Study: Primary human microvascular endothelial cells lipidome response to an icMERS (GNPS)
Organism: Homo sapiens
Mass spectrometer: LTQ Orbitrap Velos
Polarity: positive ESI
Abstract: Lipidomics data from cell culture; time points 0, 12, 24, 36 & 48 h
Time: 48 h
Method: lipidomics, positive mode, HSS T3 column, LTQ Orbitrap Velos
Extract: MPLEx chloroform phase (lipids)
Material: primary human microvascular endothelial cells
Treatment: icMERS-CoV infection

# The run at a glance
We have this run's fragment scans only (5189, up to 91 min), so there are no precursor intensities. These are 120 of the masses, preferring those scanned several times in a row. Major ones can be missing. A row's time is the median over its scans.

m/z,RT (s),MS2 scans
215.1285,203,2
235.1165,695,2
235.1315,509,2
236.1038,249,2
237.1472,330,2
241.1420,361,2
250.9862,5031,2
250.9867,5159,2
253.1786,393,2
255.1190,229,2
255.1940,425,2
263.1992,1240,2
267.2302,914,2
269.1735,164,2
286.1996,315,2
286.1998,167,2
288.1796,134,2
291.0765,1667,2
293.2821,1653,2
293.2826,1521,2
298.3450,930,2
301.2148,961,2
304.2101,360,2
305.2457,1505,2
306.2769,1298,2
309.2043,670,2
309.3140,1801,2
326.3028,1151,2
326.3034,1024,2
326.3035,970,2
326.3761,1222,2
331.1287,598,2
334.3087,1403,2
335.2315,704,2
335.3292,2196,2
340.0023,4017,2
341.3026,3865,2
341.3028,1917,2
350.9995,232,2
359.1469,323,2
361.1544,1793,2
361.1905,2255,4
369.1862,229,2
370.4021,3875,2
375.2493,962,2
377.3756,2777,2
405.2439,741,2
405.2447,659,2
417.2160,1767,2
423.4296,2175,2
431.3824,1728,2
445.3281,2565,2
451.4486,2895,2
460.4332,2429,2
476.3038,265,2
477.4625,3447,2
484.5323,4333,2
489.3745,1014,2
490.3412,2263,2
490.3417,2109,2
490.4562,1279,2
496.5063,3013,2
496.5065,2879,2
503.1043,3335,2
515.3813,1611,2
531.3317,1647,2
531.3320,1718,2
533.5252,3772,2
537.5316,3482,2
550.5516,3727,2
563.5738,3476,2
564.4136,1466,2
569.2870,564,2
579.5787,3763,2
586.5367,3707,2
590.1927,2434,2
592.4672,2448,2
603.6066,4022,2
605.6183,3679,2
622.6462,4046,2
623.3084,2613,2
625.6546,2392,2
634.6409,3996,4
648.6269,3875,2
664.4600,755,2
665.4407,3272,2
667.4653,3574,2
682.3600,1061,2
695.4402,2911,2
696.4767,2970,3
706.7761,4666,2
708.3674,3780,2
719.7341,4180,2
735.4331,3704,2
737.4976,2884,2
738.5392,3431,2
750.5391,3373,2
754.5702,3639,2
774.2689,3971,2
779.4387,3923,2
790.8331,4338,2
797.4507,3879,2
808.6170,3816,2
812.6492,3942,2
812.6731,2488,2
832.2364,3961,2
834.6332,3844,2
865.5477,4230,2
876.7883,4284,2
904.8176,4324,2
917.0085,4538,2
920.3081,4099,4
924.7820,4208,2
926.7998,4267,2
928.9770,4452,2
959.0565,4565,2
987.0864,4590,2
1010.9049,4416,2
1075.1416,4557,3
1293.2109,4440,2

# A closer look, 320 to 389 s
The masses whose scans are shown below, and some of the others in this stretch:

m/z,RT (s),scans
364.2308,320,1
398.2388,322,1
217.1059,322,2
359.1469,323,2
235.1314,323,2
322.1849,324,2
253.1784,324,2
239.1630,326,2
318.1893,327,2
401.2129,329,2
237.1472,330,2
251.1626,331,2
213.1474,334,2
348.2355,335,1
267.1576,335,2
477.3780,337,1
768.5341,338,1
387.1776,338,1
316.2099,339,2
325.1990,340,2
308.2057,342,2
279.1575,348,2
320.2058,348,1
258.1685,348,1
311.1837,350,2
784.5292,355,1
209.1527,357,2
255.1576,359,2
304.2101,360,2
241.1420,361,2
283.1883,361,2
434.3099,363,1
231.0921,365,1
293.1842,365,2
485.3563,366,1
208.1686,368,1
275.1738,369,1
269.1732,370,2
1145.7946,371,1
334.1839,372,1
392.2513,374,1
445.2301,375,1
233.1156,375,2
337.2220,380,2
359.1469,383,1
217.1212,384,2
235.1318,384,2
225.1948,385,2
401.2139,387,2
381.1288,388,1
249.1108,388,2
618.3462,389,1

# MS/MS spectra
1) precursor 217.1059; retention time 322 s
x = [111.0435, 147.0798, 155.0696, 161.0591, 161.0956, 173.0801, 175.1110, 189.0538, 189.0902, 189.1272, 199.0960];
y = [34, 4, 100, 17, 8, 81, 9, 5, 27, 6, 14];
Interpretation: Mass differences fit H2O to 199.0960. Ion formula probably C10H17O5+. The call may need more than this one scan.
Ranked candidates: Lactone G (AA-DEG), O=C1CCCCC(=O)OCCOCCO1 as [M+H]+ 27% | bis(2-hydroxyethyl) hexanedioate, O=C(CCCCC(=O)OCCO)OCCO as [M+H-H2O]+ 11% | something else 62%

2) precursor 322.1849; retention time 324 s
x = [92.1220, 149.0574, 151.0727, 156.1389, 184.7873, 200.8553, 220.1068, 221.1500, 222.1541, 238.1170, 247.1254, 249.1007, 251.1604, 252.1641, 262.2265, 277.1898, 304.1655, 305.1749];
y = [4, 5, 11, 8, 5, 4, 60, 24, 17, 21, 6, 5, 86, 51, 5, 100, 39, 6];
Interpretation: No formula scored well. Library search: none.

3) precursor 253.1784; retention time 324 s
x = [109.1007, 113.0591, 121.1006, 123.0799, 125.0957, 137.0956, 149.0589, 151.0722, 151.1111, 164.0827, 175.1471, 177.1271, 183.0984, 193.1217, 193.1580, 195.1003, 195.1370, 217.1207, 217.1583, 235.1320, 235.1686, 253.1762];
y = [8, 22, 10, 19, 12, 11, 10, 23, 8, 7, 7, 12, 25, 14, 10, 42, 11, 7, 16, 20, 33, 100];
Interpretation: Mass differences fit H2O to 235.1686, 2 H2O to 217.1583, C2H4O2 to 193.1580. By mass alone: 137.0956 C9H13O+, 125.0957 C8H13O+, 123.0799 C8H11O+, 121.1006 C9H13+, 113.0591 C6H9O2+. No formula scored well. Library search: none.

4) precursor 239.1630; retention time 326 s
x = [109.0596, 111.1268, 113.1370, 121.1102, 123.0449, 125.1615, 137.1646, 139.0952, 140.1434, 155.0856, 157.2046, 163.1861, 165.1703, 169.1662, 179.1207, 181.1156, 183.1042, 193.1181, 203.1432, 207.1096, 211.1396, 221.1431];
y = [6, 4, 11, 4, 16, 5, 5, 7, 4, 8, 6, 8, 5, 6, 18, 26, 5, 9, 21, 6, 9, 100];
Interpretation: Mass differences fit 2 H2O to 203.1432. Ion formula C14H23O3+; adduct and structure open. A better scan would help confirm this. Some main peaks are unassigned, so the spectrum may be mixed.

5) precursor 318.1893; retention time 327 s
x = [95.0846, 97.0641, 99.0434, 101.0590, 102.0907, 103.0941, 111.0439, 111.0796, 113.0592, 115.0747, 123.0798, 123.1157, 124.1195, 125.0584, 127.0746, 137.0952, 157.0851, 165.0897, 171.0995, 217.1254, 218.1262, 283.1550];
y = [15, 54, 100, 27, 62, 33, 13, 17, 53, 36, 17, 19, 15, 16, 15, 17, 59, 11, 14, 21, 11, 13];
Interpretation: By mass alone: 123.1157 C9H15+, 123.0798 C8H11O+, 115.0747 C6H11O2+, 113.0592 C6H9O2+, 95.0846 C7H11+. Tentative formulas, best first: C15H28NO6+ 0.67. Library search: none.

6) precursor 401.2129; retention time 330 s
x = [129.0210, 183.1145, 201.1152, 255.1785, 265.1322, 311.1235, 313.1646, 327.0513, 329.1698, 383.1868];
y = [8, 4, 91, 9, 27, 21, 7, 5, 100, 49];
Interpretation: Ion formula C20H33O8+; adduct and structure open. A better scan would help confirm this. Some main peaks are unassigned, so the spectrum may be mixed.

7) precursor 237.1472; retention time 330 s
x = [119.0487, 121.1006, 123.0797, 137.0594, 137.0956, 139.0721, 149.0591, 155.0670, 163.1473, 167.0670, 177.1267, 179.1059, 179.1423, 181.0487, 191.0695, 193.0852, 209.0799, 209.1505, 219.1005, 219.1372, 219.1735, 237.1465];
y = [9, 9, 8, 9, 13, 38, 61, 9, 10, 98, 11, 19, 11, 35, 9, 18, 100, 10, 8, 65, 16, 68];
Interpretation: Mass differences fit H2O to 219.1372, C2H4O2 to 177.1267. C14H21O3+; most likely C14H20O3 as [M+H]+. No structure assigned.

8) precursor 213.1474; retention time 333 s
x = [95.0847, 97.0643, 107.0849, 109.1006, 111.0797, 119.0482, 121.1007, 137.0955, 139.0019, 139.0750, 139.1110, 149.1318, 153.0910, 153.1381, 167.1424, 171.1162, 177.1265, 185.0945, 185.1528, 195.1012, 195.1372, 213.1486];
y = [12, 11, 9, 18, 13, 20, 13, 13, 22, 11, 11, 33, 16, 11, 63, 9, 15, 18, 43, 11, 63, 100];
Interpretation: Ion formula C12H21O3+; adduct and structure open.

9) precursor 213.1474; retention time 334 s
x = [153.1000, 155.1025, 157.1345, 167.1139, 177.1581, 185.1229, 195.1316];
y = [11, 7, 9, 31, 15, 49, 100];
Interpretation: Ion formula C12H21O3+; adduct and structure open. A better scan would help confirm this. Some main peaks are unassigned, so the spectrum may be mixed.

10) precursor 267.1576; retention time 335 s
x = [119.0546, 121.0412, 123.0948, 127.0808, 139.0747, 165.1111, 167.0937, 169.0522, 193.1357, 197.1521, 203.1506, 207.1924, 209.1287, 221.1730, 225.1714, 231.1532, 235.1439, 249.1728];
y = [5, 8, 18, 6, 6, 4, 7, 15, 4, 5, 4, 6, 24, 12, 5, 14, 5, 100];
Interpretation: Ion formula C15H23O4+; adduct and structure open. A better scan would help confirm this. Some main peaks are unassigned, so the spectrum may be mixed.

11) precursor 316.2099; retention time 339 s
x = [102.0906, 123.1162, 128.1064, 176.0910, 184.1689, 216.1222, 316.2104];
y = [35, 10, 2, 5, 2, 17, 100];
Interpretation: [M+H]+ of C16H29NO5; a weak lead is COC(=O)CCC(=O)OCCN1C(C)(C)CC(O)CC1(C)C or something close to it.
Ranked candidates for C16H29NO5 [M+H]+: COC(=O)CCC(=O)OCCN1C(C)(C)CC(O)CC1(C)C 44% | C=C(CC(=O)OC)OOCCN1C(C)(C)CC(O)CC1(C)C 7% | COC(=O)CCC(=O)OCCN1C(C)(C)CCC(O)C1(C)C 5% | something else 44%

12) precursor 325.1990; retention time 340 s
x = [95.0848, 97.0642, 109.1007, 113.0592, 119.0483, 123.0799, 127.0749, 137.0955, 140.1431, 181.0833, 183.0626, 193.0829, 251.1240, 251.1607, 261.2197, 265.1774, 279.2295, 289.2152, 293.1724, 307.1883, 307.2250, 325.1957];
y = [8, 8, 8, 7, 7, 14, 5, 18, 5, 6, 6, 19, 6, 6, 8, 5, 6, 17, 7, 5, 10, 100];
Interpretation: Mass differences fit H2O to 307.1883, CH4O to 293.1724, C2H4O2 to 265.1774. By mass alone: 137.0955 C9H13O+, 123.0799 C8H11O+, 113.0592 C6H9O2+, 109.1007 C8H13+, 95.0848 C7H11+. No formula scored well. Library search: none.

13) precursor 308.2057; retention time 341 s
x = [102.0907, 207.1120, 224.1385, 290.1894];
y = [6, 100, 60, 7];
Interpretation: No formula scored well. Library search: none.

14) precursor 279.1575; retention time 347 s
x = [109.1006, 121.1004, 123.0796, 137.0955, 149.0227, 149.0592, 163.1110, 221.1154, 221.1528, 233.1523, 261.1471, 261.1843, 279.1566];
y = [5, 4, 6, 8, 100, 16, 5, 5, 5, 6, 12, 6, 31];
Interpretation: Ion formula C16H23O4+; adduct and structure open.

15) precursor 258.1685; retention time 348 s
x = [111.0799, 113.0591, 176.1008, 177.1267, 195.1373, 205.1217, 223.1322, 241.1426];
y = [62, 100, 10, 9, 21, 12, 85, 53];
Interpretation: Ion formula C13H24NO4+; adduct and structure open.

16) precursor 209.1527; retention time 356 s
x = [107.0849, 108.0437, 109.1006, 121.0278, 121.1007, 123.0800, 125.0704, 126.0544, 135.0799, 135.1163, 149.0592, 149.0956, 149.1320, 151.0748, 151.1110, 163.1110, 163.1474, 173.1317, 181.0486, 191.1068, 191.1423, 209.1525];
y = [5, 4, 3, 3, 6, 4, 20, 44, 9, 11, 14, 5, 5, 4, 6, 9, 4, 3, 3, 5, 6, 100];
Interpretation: Mass differences fit H2O to 191.1423, C2H6O to 163.1110, C2H4O2 to 149.1320. C13H21O2+; most likely C13H20O2 as [M+H]+. No structure assigned.

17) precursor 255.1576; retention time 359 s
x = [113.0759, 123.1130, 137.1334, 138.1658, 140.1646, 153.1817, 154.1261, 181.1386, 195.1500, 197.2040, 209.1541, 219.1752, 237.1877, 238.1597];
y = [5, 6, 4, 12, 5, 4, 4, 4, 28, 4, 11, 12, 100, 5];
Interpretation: Ion formula probably C14H23O4+. A better scan would help confirm this. Some main peaks are unassigned, so the spectrum may be mixed.

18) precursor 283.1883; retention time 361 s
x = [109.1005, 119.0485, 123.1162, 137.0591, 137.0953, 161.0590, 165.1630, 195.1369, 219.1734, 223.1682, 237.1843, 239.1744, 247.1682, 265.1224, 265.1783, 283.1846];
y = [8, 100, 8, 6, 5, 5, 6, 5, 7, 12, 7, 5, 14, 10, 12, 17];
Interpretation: C16H27O4+; most likely C16H26O4 as [M+H]+. No structure assigned.

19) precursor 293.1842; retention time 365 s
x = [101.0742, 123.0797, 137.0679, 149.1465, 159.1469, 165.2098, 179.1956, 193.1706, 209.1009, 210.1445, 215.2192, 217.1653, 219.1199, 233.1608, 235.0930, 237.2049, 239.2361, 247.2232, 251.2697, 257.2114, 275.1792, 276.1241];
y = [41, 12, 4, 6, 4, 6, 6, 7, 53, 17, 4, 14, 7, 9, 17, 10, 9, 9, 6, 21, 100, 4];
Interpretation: C16H25N2O3+; most likely C16H24N2O3 as [M+H]+. No structure assigned.

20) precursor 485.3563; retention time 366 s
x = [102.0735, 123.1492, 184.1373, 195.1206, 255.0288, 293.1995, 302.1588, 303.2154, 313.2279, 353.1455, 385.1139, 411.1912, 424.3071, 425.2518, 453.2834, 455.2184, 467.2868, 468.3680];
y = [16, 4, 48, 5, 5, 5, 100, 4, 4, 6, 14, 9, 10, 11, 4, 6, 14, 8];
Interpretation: Ion formula C26H49N2O6+; adduct and structure open. A better scan would help confirm this.

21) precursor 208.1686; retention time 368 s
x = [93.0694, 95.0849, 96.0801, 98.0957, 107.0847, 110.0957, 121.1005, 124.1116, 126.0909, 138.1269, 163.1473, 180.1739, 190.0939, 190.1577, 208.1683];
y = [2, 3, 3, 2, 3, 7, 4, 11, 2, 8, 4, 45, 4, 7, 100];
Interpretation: Ion formula C13H22NO+; adduct and structure open.

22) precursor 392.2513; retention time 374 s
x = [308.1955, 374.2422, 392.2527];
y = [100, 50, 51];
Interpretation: C21H34N3O4+; most likely C21H33N3O4 as [M+H]+. No structure assigned.
Ranked candidates for C21H33N3O4 [M+H]+: CC(C)(C)C(=O)Nc1cc(NC(=O)C(C)(C)C)c(O)c(NC(=O)C(C)(C)C)c1 (in silico) 4% | CC(C)CC(=O)Nc1cc(NC(=O)CC(C)C)c(O)c(NC(=O)CC(C)C)c1 (in silico) 4% | CCCCC(=O)Nc1cc(NC(=O)CCCC)c(O)c(NC(=O)CCCC)c1 (in silico) 3% | something else 89%

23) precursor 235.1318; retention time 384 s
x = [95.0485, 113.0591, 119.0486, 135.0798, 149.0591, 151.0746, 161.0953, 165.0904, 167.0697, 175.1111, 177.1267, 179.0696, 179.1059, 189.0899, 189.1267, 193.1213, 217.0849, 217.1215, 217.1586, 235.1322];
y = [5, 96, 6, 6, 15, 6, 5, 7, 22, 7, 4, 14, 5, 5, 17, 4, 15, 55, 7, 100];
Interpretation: Ion formula C14H19O3+; adduct and structure open.

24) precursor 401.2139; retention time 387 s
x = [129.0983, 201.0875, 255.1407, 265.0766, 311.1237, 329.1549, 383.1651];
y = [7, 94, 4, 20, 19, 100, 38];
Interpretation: Ion formula C20H33O8+; adduct and structure open. A better scan would help confirm this. Some main peaks are unassigned, so the spectrum may be mixed.

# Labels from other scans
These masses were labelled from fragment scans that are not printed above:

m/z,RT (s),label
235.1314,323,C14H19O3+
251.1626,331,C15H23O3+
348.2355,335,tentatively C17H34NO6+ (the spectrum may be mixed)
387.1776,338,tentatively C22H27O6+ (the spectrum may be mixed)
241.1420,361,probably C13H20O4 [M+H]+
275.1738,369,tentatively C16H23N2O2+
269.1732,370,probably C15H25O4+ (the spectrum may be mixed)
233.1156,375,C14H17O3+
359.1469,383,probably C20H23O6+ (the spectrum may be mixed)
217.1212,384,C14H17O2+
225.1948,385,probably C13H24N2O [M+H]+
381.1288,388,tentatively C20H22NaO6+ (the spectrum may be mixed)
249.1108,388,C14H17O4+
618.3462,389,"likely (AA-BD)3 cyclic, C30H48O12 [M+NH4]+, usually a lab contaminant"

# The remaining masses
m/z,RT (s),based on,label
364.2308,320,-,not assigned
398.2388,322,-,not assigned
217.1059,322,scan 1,tentatively C10H17O5+
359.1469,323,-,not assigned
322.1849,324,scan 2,not assigned
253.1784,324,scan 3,not assigned
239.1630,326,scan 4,probably C14H23O3+ (the spectrum may be mixed)
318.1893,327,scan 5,not assigned
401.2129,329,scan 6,probably C20H33O8+ (the spectrum may be mixed)
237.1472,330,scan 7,probably C14H20O3 [M+H]+
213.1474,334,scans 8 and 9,C12H21O3+
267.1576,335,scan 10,probably C15H23O4+ (the spectrum may be mixed)
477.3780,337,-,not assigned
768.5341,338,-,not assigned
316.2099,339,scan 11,"tentatively COC(=O)CCC(=O)OCCN1C(C)(C)CC(O)CC1(C)C or an isomer, C16H29NO5 [M+H]+, usually a lab contaminant"
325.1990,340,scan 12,not assigned
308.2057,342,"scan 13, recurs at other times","not assigned (perhaps background, or a peak's tail)"
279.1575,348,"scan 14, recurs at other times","C16H23O4+ (perhaps background, or a peak's tail)"
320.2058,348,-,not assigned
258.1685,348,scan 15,C13H24NO4+
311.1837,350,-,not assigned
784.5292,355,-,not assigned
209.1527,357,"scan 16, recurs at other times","probably C13H20O2 [M+H]+ (perhaps background, or a peak's tail)"
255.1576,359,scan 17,tentatively C14H23O4+ (the spectrum may be mixed)
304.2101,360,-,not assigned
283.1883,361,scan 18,probably C16H26O4 [M+H]+
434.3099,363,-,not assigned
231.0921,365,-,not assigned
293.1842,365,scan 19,probably C16H24N2O3 [M+H]+
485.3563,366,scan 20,probably C26H49N2O6+
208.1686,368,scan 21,C13H22NO+
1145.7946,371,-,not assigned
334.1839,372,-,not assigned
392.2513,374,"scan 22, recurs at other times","probably C21H33N3O4 [M+H]+ (perhaps background, or a peak's tail)"
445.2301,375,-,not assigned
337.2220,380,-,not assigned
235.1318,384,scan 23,C14H19O3+
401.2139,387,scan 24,probably C20H33O8+ (the spectrum may be mixed)